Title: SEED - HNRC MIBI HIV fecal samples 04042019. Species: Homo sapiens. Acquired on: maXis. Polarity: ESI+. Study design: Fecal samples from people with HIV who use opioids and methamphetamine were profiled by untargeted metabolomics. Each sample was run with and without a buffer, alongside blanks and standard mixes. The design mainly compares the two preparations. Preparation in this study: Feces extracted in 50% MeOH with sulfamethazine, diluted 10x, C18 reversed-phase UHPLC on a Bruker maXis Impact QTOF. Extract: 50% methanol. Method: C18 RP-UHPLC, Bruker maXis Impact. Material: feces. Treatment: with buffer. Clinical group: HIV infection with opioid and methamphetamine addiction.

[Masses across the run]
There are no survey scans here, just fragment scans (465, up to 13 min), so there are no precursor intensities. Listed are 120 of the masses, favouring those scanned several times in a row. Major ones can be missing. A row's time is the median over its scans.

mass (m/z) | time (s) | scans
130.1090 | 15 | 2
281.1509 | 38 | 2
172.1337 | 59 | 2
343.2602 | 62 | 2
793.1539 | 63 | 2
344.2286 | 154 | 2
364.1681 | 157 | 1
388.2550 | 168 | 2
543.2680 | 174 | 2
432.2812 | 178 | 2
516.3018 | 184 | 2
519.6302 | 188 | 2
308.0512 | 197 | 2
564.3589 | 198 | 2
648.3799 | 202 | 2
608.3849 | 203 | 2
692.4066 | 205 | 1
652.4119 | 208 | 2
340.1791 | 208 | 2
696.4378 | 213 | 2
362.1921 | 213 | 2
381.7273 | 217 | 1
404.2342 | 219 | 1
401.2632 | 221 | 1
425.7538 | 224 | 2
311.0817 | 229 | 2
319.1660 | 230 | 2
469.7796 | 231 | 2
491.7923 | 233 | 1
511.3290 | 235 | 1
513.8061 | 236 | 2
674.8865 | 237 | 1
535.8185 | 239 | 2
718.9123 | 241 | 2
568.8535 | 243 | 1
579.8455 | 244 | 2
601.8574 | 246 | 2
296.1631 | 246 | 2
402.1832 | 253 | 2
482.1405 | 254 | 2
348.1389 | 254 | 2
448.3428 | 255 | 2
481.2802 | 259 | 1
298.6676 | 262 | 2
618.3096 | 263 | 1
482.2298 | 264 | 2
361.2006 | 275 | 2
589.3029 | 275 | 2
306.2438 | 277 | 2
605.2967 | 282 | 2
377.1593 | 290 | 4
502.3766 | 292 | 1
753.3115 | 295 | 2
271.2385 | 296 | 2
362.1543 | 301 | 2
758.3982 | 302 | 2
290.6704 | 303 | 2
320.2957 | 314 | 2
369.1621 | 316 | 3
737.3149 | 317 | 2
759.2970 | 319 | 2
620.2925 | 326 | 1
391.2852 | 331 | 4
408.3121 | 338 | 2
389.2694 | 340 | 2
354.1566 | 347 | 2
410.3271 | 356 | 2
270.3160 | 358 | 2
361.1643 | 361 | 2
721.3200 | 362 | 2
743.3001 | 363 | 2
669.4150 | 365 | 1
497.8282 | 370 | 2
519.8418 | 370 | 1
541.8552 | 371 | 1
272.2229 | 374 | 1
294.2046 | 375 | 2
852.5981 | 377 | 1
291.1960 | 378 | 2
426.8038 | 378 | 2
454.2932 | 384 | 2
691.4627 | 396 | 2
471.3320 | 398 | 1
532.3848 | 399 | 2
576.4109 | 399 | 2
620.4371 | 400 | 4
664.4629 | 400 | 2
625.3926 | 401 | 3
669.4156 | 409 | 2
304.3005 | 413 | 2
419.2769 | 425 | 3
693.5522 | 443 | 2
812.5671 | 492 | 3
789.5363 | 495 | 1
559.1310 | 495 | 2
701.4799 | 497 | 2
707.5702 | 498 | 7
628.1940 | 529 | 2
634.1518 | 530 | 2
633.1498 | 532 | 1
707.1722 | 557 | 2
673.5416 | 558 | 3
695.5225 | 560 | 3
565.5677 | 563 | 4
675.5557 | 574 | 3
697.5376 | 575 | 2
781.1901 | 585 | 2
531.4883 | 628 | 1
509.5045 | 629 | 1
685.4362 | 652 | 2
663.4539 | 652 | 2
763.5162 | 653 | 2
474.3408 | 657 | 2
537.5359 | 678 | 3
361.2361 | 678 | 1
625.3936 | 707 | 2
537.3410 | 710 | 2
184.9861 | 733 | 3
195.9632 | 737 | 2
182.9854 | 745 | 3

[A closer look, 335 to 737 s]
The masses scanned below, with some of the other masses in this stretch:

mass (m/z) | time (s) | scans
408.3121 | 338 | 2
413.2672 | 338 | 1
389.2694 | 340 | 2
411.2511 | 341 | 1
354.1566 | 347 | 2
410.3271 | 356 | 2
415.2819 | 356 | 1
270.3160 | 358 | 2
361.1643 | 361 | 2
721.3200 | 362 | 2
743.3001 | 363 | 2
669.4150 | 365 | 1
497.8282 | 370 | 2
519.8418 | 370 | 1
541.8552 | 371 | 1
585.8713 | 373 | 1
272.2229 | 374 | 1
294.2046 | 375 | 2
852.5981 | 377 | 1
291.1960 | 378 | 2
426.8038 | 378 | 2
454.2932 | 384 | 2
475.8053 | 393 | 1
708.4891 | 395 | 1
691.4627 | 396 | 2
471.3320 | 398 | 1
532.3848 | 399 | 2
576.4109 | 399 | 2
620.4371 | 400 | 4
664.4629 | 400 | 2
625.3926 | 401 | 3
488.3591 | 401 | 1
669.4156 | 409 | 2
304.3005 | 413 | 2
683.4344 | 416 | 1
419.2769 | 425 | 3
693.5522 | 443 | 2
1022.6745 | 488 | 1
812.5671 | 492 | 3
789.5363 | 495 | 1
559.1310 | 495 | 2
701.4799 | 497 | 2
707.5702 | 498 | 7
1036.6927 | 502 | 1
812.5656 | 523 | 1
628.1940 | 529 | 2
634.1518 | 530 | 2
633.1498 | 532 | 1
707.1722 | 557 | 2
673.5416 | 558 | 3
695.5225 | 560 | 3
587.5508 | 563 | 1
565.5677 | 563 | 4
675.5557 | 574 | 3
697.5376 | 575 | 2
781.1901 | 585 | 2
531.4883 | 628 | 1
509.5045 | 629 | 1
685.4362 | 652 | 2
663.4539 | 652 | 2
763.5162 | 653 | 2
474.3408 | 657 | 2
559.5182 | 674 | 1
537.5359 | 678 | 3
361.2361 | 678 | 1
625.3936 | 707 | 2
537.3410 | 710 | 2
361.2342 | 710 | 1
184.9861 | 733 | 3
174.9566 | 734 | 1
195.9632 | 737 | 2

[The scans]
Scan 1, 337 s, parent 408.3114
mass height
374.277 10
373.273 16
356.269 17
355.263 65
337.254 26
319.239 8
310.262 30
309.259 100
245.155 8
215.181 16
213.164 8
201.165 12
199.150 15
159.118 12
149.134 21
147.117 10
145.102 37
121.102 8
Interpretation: Neutral losses: H2O + NH3 to 373.273. [M+NH4]+ of C24H38O4; best candidate, uncertain: 12-Ketolithocholic acid, CC(CCC(=O)O)C1CCC2C3CCC4CC(O)CCC4(C)C3CC(=O)C12C. Estimated probability 0.57. Class: Steroids and steroid derivatives.
Candidates for C24H38O4 [M+NH4]+, with the chance of each: 12-Ketolithocholic acid, CC(CCC(=O)O)C1CCC2C3CCC4CC(O)CCC4(C)C3CC(=O)C12C, p=57%; 7beta-Hydroxy-12-oxo-5beta-cholan-24-oic Acid, CC(CCC(=O)O)C1CCC2C3C(O)CC4CCCCC4(C)C3CC(=O)C12C, p=7%; 3a,7k-chenodeoxy-cholic-acid, CC(CCC(=O)O)C1CCC2C3C(=O)CC4CC(O)CCC4(C)C3CCC12C, p=6%; other, p=30%

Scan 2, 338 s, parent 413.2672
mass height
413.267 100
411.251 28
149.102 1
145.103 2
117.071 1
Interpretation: Elutes with scan 1, and together they fit one molecule, C24H38O4, as [M+NH4]+ there and [M+Na]+ here. So this ion is probably C24H38NaO4+.

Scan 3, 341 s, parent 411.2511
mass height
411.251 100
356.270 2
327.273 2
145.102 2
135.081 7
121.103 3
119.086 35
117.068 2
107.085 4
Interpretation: Tentative composition C24H36NaO4+. This scan alone may not settle the call. Estimated probability 0.88.

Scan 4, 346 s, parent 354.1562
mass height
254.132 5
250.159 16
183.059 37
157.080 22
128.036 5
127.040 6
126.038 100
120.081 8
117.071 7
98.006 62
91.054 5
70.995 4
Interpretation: By mass alone: 120.081 C8H10N+, 91.054 C7H7+.

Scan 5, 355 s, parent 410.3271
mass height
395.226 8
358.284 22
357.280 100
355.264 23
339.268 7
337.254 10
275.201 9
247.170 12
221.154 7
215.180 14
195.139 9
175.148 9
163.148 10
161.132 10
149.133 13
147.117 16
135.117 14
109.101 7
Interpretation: C24H40O4, [M+NH4]+: Deoxycholic acid or an isomer (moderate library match). CC(CCC(=O)O)C1CCC2C3CCC4CC(O)CCC4(C)C3CC(O)C12C Ambiguous: ChenoDeoxyCholic acid (CC(CCC(=O)O)C1CCC2C3C(O)CC4CC(O)CCC4(C)C3CCC12C) fits too. Belongs to Lipids and lipid-like molecules / Steroids and steroid derivatives.

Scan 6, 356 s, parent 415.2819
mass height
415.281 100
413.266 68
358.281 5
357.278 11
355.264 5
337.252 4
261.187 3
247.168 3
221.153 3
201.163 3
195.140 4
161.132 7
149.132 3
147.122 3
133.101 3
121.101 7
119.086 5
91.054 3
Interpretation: Appears at about the same time as scan 5, and the two masses fit one molecule, C24H40O4, as [M+NH4]+ there and [M+Na]+ here. That would make the ion C24H40NaO4+.

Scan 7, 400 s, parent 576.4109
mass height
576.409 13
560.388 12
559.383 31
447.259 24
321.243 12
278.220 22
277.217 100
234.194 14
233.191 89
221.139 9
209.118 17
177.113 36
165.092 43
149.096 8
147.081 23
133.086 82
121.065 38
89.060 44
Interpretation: Neutral losses: NH3 to 559.383. [M+NH4]+ of C30H54O9; best candidate, uncertain: Anapoe-X-114, CC(C)(C)CC(C)(C)c1ccc(OCCOCCOCCOCCOCCOCCOCCOCCO)cc1. Estimated probability 0.51.
Candidates for C30H54O9 [M+NH4]+, with the chance of each: Anapoe-X-114, CC(C)(C)CC(C)(C)c1ccc(OCCOCCOCCOCCOCCOCCOCCOCCO)cc1, p=51%; CCCCCCCCc1ccc(OCCOCCOCCOCCOCCOCCOCCOCCO)cc1, p=11%; other, p=38%

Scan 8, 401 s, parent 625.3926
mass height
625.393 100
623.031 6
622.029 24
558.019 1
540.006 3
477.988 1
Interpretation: Composition C32H58NaO10+; not identified further. Another ion of the same compound would help confirm this.

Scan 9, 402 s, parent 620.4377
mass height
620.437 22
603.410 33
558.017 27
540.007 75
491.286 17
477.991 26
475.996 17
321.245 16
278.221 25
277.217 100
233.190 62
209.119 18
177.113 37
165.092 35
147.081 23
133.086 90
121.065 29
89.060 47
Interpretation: Neutral losses: NH3 to 603.410. [M+NH4]+ of C32H58O10; best candidate, uncertain: Igepal CA, CC(C)(C)CC(C)(C)c1ccc(OCCOCCOCCOCCOCCOCCOCCOCCOCCO)cc1. Estimated probability 0.51. Class: Benzene and substituted derivatives.
Candidates for C32H58O10 [M+NH4]+, with the chance of each: Igepal CA, CC(C)(C)CC(C)(C)c1ccc(OCCOCCOCCOCCOCCOCCOCCOCCOCCO)cc1, p=51%; CCCCCCCCc1ccc(OCCOCCOCCOCCOCCOCCOCCOCCOCCO)cc1, p=13%; CC(C)CCCCCc1ccc(OCCOCCOCCOCCOCCOCCOCCOCCOCCO)cc1, p=4%; other, p=32%

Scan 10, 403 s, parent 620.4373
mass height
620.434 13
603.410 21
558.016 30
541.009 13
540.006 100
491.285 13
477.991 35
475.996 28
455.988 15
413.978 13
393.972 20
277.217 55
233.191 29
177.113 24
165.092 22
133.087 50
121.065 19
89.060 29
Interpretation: Neutral losses: NH3 to 603.410. Composition C32H62NO10+; not identified further. Some main peaks are unassigned, so the spectrum may be mixed.

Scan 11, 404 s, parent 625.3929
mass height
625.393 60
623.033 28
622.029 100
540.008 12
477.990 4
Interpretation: Elutes with scan 9, and the two masses fit one molecule, C32H58O10, as [M+NH4]+ there and [M+Na]+ here. That would make the ion C32H58NaO10+.

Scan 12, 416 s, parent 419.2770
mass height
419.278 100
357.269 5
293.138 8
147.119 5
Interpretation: Tentative composition C23H40NaO5+. This scan alone may not settle the call.

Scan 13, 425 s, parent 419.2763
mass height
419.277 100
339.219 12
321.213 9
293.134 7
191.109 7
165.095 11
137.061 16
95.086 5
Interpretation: Tentative composition C23H40NaO5+. This scan alone may not settle the call.

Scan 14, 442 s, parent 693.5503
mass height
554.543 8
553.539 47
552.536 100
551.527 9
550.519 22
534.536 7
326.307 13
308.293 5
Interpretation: Tentatively the lipid PE-Cer 35:0;O3 (C37H77N2O7P, [M+H]+). Estimated probability 0.97.

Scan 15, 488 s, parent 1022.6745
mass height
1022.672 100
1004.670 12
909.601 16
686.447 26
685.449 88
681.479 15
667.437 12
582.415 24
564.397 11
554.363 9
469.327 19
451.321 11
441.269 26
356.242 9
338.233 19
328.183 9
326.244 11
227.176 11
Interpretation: Level 3: C52H91N7O13 | [M+H]+ | Surfactin B or isomer | CC(C)CCCCCCCCC1CC(=O)NC(CCC(=O)O)C(=O)NC(CC(C)C)C(=O)NC(CC(C)C)C(=O)NC(C(C)C)C(=O)NC(CC(=O)O)C(=O)NC(CC(C)C)C(=O)NC(CC(C)C)C(=O)O1 The spectrum does not place double bonds or branches. Class: Peptidomimetics.

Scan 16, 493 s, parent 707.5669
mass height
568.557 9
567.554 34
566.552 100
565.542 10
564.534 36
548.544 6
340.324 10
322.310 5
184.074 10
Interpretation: Composition C38H80N2O7P+; not identified further. Estimated probability 0.96. Class: Organic phosphoric acids and derivatives.

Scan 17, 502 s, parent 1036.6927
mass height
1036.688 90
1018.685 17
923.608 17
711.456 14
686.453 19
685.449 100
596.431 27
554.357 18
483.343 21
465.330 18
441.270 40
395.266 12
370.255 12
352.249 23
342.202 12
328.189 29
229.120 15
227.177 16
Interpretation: C53H93N7O13, [M+H]+: Surfactin C or an isomer (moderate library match). CC(C)CCCCCCCCCC1CC(=O)NC(CCC(=O)O)C(=O)NC(CC(C)C)C(=O)NC(CC(C)C)C(=O)NC(C(C)C)C(=O)NC(CC(=O)O)C(=O)NC(CC(C)C)C(=O)NC(CC(C)C)C(=O)O1 Branching and double-bond position are not determined by this spectrum. (Peptidomimetics)

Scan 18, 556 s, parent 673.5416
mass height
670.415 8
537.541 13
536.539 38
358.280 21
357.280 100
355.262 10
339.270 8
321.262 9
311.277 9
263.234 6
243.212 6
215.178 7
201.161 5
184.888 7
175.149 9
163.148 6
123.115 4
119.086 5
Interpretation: [M+H]+ of C42H72O6; probably CCCCCCCCC=CCCCCCCCC(=O)OC1CCC2(C)C(C1)CC(O)C1C2CC(O)C2(C)C(C(C)CCC(=O)O)CCC12 or a near isomer. Estimated probability 0.80. Class: Steroids and steroid derivatives.

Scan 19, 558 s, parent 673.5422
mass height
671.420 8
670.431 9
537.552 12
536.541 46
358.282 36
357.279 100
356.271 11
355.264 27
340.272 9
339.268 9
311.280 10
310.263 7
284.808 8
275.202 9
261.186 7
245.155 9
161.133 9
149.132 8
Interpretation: [M+H]+ of C42H72O6; probably CCCCCCCCC=CCCCCCCCC(=O)OC1CCC2(C)C(C1)CC(O)C1C2CC(O)C2(C)C(C(C)CCC(=O)O)CCC12 or a near isomer. Estimated probability 0.76. Class: Steroids and steroid derivatives.

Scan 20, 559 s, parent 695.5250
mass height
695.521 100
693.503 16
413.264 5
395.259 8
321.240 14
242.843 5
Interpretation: Elutes with scan 18, and together they fit one molecule, C42H72O6, as [M+H]+ there and [M+Na]+ here. So this ion is probably C42H72NaO6+.

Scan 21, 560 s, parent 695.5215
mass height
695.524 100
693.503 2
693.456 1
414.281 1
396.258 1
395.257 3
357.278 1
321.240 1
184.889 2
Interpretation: Elutes with scan 18, and the two masses fit one molecule, C42H72O6, as [M+H]+ there and [M+Na]+ here. That would make the ion C42H72NaO6+.

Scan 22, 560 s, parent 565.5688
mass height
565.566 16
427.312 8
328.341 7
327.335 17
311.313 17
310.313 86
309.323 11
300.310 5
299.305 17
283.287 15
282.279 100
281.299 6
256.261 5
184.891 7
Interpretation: [M+H]+ of C36H72N2O2; probably N-[2-(hexadecanoylamino)ethyl]octadecanamide, CCCCCCCCCCCCCCCCCC(=O)NCCNC(=O)CCCCCCCCCCCCCCC or a near isomer. Estimated probability 0.73. Class: Fatty Acyls.

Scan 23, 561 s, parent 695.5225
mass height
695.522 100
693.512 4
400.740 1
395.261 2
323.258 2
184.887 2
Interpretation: Comes out with scan 18, and the two masses fit one molecule, C42H72O6, as [M+H]+ there and [M+Na]+ here. So this ion is probably C42H72NaO6+.

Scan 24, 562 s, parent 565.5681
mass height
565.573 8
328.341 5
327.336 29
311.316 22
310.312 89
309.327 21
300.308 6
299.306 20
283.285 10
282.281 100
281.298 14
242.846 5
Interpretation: [M+H]+ of C36H72N2O2; probably N-[2-(hexadecanoylamino)ethyl]octadecanamide, CCCCCCCCCCCCCCCCCC(=O)NCCNC(=O)CCCCCCCCCCCCCCC or a near isomer. Estimated probability 0.73. Class: Fatty Acyls.

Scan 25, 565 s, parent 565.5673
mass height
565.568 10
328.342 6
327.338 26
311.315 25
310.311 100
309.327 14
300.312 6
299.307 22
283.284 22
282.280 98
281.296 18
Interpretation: [M+H]+ of C36H72N2O2; probably N-[2-(hexadecanoylamino)ethyl]octadecanamide, CCCCCCCCCCCCCCCCCC(=O)NCCNC(=O)CCCCCCCCCCCCCCC or a near isomer. Estimated probability 0.73. Class: Fatty Acyls.

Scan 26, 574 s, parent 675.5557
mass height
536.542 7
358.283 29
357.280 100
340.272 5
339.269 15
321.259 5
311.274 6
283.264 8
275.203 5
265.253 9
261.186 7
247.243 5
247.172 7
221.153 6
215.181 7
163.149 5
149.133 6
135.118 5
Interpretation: Likely formula C42H74O6 ([M+H]+, ion C42H75O6+). Estimated probability 0.88. Class: Steroids and steroid derivatives.
Candidates for C42H74O6 [M+H]+, with the chance of each: CCCCCCC(O)CCCCCCCCCCC(=O)OC1CCC2(C)C(CCC3C2CC(O)C2(C)C(C(C)CCC(=O)O)CCC32)C1 (in silico), p=8%; CCCCCCC(O)CCCCCCCCCCC(=O)OC1CCC2(C)C(C1)CC(O)C1C2CCC2(C)C(C(C)CCC(=O)O)CCC12 (in silico), p=6%; other, p=86%

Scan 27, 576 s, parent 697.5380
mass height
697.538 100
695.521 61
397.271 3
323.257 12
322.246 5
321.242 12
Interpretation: Comes out with scan 26, and together they fit one molecule, C42H74O6, as [M+H]+ there and [M+Na]+ here. So this ion is probably C42H74NaO6+.

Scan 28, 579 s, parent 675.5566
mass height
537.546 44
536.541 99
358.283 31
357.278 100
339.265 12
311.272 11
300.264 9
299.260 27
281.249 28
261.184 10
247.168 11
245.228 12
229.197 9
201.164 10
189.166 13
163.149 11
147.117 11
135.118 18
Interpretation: Likely formula C42H74O6 ([M+H]+, ion C42H75O6+). Estimated probability 0.82. Class: Steroids and steroid derivatives. This scan alone may not settle the call.
Candidates for C42H74O6 [M+H]+, with the chance of each: CCCCCCC(O)CCCCCCCCCCC(=O)OC1CCC2(C)C(CCC3C2CC(O)C2(C)C(C(C)CCC(=O)O)CCC32)C1 (in silico), p=7%; CCCCCCC(O)CCCCCCCCCCC(=O)OC1CCC2(C)C(C1)CC(O)C1C2CCC2(C)C(C(C)CCC(=O)O)CCC12 (in silico), p=5%; other, p=88%

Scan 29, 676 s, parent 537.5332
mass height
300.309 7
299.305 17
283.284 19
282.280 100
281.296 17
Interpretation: Tentatively N-[2-(hexadecanoylamino)ethyl]hexadecanamide, CCCCCCCCCCCCCCCC(=O)NCCNC(=O)CCCCCCCCCCCCCCC or a related isomer (C34H68N2O2, [M+H]+). Estimated probability 0.68. Class: Fatty Acyls.

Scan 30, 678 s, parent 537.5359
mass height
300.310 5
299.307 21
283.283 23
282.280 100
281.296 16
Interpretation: Tentatively N-[2-(hexadecanoylamino)ethyl]hexadecanamide, CCCCCCCCCCCCCCCC(=O)NCCNC(=O)CCCCCCCCCCCCCCC or a related isomer (C34H68N2O2, [M+H]+). Estimated probability 0.68. Class: Fatty Acyls.

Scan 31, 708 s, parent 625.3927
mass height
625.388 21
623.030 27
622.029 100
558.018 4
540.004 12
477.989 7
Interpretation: Tentative composition C32H58NaO10+. Another ion of the same compound would help confirm this. Some main peaks are unassigned, so the spectrum may be mixed.

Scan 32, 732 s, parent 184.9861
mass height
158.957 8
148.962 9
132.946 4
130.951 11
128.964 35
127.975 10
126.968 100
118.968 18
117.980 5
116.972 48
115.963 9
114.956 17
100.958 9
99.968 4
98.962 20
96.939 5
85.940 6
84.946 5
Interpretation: Reads as inorganic or metal-containing ion. Estimated probability 0.80.

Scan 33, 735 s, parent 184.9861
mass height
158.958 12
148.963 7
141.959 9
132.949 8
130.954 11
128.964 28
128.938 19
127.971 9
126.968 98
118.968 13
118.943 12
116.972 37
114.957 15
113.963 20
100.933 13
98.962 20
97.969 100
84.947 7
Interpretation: Reads as inorganic or metal-containing ion. Estimated probability 0.80.

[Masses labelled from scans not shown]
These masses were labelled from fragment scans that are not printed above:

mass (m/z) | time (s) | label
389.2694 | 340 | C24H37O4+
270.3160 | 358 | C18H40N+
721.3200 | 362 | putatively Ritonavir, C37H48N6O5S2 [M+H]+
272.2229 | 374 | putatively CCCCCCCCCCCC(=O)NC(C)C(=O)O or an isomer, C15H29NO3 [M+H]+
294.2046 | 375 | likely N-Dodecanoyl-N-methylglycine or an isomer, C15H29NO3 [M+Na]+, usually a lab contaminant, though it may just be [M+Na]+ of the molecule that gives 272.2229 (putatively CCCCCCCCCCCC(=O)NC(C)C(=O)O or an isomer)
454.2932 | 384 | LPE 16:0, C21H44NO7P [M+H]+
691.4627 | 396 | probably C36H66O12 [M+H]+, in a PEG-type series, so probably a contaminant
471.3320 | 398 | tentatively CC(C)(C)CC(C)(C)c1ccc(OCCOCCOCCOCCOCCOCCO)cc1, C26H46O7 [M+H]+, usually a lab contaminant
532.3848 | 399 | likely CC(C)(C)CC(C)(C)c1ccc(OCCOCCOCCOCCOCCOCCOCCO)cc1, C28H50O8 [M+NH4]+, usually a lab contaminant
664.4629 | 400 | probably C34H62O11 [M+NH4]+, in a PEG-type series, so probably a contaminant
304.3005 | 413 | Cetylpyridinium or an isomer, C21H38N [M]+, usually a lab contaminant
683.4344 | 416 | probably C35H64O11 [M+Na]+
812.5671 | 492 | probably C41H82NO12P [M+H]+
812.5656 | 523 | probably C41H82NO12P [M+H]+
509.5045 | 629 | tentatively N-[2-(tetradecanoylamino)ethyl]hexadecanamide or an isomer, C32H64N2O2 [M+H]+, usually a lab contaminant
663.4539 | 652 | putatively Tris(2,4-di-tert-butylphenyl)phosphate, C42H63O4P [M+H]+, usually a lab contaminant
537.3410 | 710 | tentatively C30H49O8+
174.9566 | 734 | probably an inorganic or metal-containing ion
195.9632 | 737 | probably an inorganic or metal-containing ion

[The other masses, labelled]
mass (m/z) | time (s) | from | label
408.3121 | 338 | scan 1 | tentatively 12-Ketolithocholic acid, C24H38O4 [M+NH4]+
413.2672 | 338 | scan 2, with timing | probably [M+Na]+ of the molecule that gives 408.3121 (tentatively 12-Ketolithocholic acid)
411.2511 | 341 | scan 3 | tentatively C24H36NaO4+
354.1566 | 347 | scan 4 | unlabelled
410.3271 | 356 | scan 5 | tentatively Deoxycholic acid or an isomer, C24H40O4 [M+NH4]+
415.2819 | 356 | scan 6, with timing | probably [M+Na]+ of the molecule that gives 410.3271 (tentatively Deoxycholic acid or an isomer)
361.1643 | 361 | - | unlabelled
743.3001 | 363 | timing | probably [M+Na]+ of the molecule that gives 721.3200 (putatively Ritonavir)
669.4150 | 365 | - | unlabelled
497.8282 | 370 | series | likely an ethoxylated polymer, one of a series 44.026 Da apart in neutral mass
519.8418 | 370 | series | likely an ethoxylated polymer, one of a series 44.026 Da apart in neutral mass
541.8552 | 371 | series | likely an ethoxylated polymer, one of a series 44.026 Da apart in neutral mass
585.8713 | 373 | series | likely an ethoxylated polymer, one of a series 44.026 Da apart in neutral mass
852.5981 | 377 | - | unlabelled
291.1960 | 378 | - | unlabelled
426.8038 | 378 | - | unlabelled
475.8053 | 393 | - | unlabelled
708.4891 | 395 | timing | probably [M+NH4]+ of the molecule that gives 691.4627 (C36H66O12), in a PEG-type series, so probably a contaminant
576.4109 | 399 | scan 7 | tentatively Anapoe-X-114, C30H54O9 [M+NH4]+, usually a lab contaminant
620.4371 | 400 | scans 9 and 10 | tentatively Igepal CA, C32H58O10 [M+NH4]+, usually a lab contaminant
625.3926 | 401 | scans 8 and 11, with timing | probably [M+Na]+ of the molecule that gives 620.4371 (tentatively Igepal CA), usually a lab contaminant
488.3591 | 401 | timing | probably [M+NH4]+ of the molecule that gives 471.3320 (C26H46O7), usually a lab contaminant
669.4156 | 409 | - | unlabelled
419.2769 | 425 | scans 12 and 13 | tentatively C23H40NaO5+
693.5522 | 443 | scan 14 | tentatively PE-Cer 35:0;O3, C37H77N2O7P [M+H]+
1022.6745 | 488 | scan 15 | tentatively Surfactin B or an isomer, C52H91N7O13 [M+H]+
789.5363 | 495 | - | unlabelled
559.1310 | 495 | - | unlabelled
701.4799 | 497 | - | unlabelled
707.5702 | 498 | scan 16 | C38H80N2O7P+
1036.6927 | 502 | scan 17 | tentatively Surfactin C or an isomer, C53H93N7O13 [M+H]+
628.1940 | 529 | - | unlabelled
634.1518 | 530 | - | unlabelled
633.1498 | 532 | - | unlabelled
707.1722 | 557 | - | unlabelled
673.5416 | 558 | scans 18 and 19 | likely CCCCCCCCC=CCCCCCCCC(=O)OC1CCC2(C)C(C1)CC(O)C1C2CC(O)C2(C)C(C(C)CCC(=O)O)CCC12 or an isomer, C42H72O6 [M+H]+
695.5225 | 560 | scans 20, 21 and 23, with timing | probably [M+Na]+ of the molecule that gives 673.5416 (C42H72O6)
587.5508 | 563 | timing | probably [M+Na]+ of the molecule that gives 565.5677 (likely N-[2-(hexadecanoylamino)ethyl]octadecanamide or an isomer), usually a lab contaminant
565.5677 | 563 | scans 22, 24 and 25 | likely N-[2-(hexadecanoylamino)ethyl]octadecanamide or an isomer, C36H72N2O2 [M+H]+, usually a lab contaminant
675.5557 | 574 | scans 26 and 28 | probably C42H74O6 [M+H]+
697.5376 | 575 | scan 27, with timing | probably [M+Na]+ of the molecule that gives 675.5557 (C42H74O6)
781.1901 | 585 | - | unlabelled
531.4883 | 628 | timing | probably [M+Na]+ of the molecule that gives 509.5045 (C32H64N2O2), usually a lab contaminant
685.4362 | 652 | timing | probably [M+Na]+ of the molecule that gives 663.4539 (putatively Tris(2,4-di-tert-butylphenyl)phosphate), usually a lab contaminant
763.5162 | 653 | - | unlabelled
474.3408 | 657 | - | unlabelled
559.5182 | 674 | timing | probably [M+Na]+ of the molecule that gives 537.5359 (tentatively N-[2-(hexadecanoylamino)ethyl]hexadecanamide or an isomer), usually a lab contaminant
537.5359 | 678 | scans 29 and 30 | tentatively N-[2-(hexadecanoylamino)ethyl]hexadecanamide or an isomer, C34H68N2O2 [M+H]+, usually a lab contaminant
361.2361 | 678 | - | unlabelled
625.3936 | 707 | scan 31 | tentatively C32H58NaO10+ (the spectrum may be mixed)
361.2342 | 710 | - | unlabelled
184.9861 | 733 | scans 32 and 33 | probably an inorganic or metal-containing ion

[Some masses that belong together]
- At 338 s, 2 masses probably come from one molecule, tentatively 12-Ketolithocholic acid (C24H38O4): 408.3121 [M+NH4]+ and 413.2672 [M+Na]+.
- At 356 s, 2 masses probably come from one molecule, tentatively Deoxycholic acid or an isomer (C24H40O4): 410.3271 [M+NH4]+ and 415.2819 [M+Na]+.
- At 362 s, 2 masses probably come from one molecule, putatively Ritonavir (C37H48N6O5S2): 721.3200 [M+H]+ and 743.3001 [M+Na]+.
- At 396 s, 2 masses probably come from one molecule, C36H66O12, in a PEG-type series, so probably a contaminant: 691.4627 [M+H]+ and 708.4891 [M+NH4]+.
- At 398 s, 2 masses probably come from one molecule, tentatively CC(C)(C)CC(C)(C)c1ccc(OCCOCCOCCOCCOCCOCCO)cc1 (C26H46O7), usually a lab contaminant: 471.3320 [M+H]+ and 488.3591 [M+NH4]+.
- At 400 s, 2 masses probably come from one molecule, tentatively Igepal CA (C32H58O10), usually a lab contaminant: 620.4371 [M+NH4]+ and 625.3926 [M+Na]+.
- At 558 s, 2 masses probably come from one molecule, likely CCCCCCCCC=CCCCCCCCC(=O)OC1CCC2(C)C(C1)CC(O)C1C2CC(O)C2(C)C(C(C)CCC(=O)O)CCC12 or an isomer (C42H72O6): 673.5416 [M+H]+ and 695.5225 [M+Na]+.
- At 563 s, 2 masses probably come from one molecule, likely N-[2-(hexadecanoylamino)ethyl]octadecanamide or an isomer (C36H72N2O2), usually a lab contaminant: 565.5677 [M+H]+ and 587.5508 [M+Na]+.
- At 574 s, 2 masses probably come from one molecule, C42H74O6: 675.5557 [M+H]+ and 697.5376 [M+Na]+.
- At 629 s, 2 masses probably come from one molecule, tentatively N-[2-(tetradecanoylamino)ethyl]hexadecanamide or an isomer (C32H64N2O2), usually a lab contaminant: 509.5045 [M+H]+ and 531.4883 [M+Na]+.
- At 652 s, 2 masses probably come from one molecule, putatively Tris(2,4-di-tert-butylphenyl)phosphate (C42H63O4P), usually a lab contaminant: 663.4539 [M+H]+ and 685.4362 [M+Na]+.
- At 678 s, 2 masses probably come from one molecule, tentatively N-[2-(hexadecanoylamino)ethyl]hexadecanamide or an isomer (C34H68N2O2), usually a lab contaminant: 537.5359 [M+H]+ and 559.5182 [M+Na]+.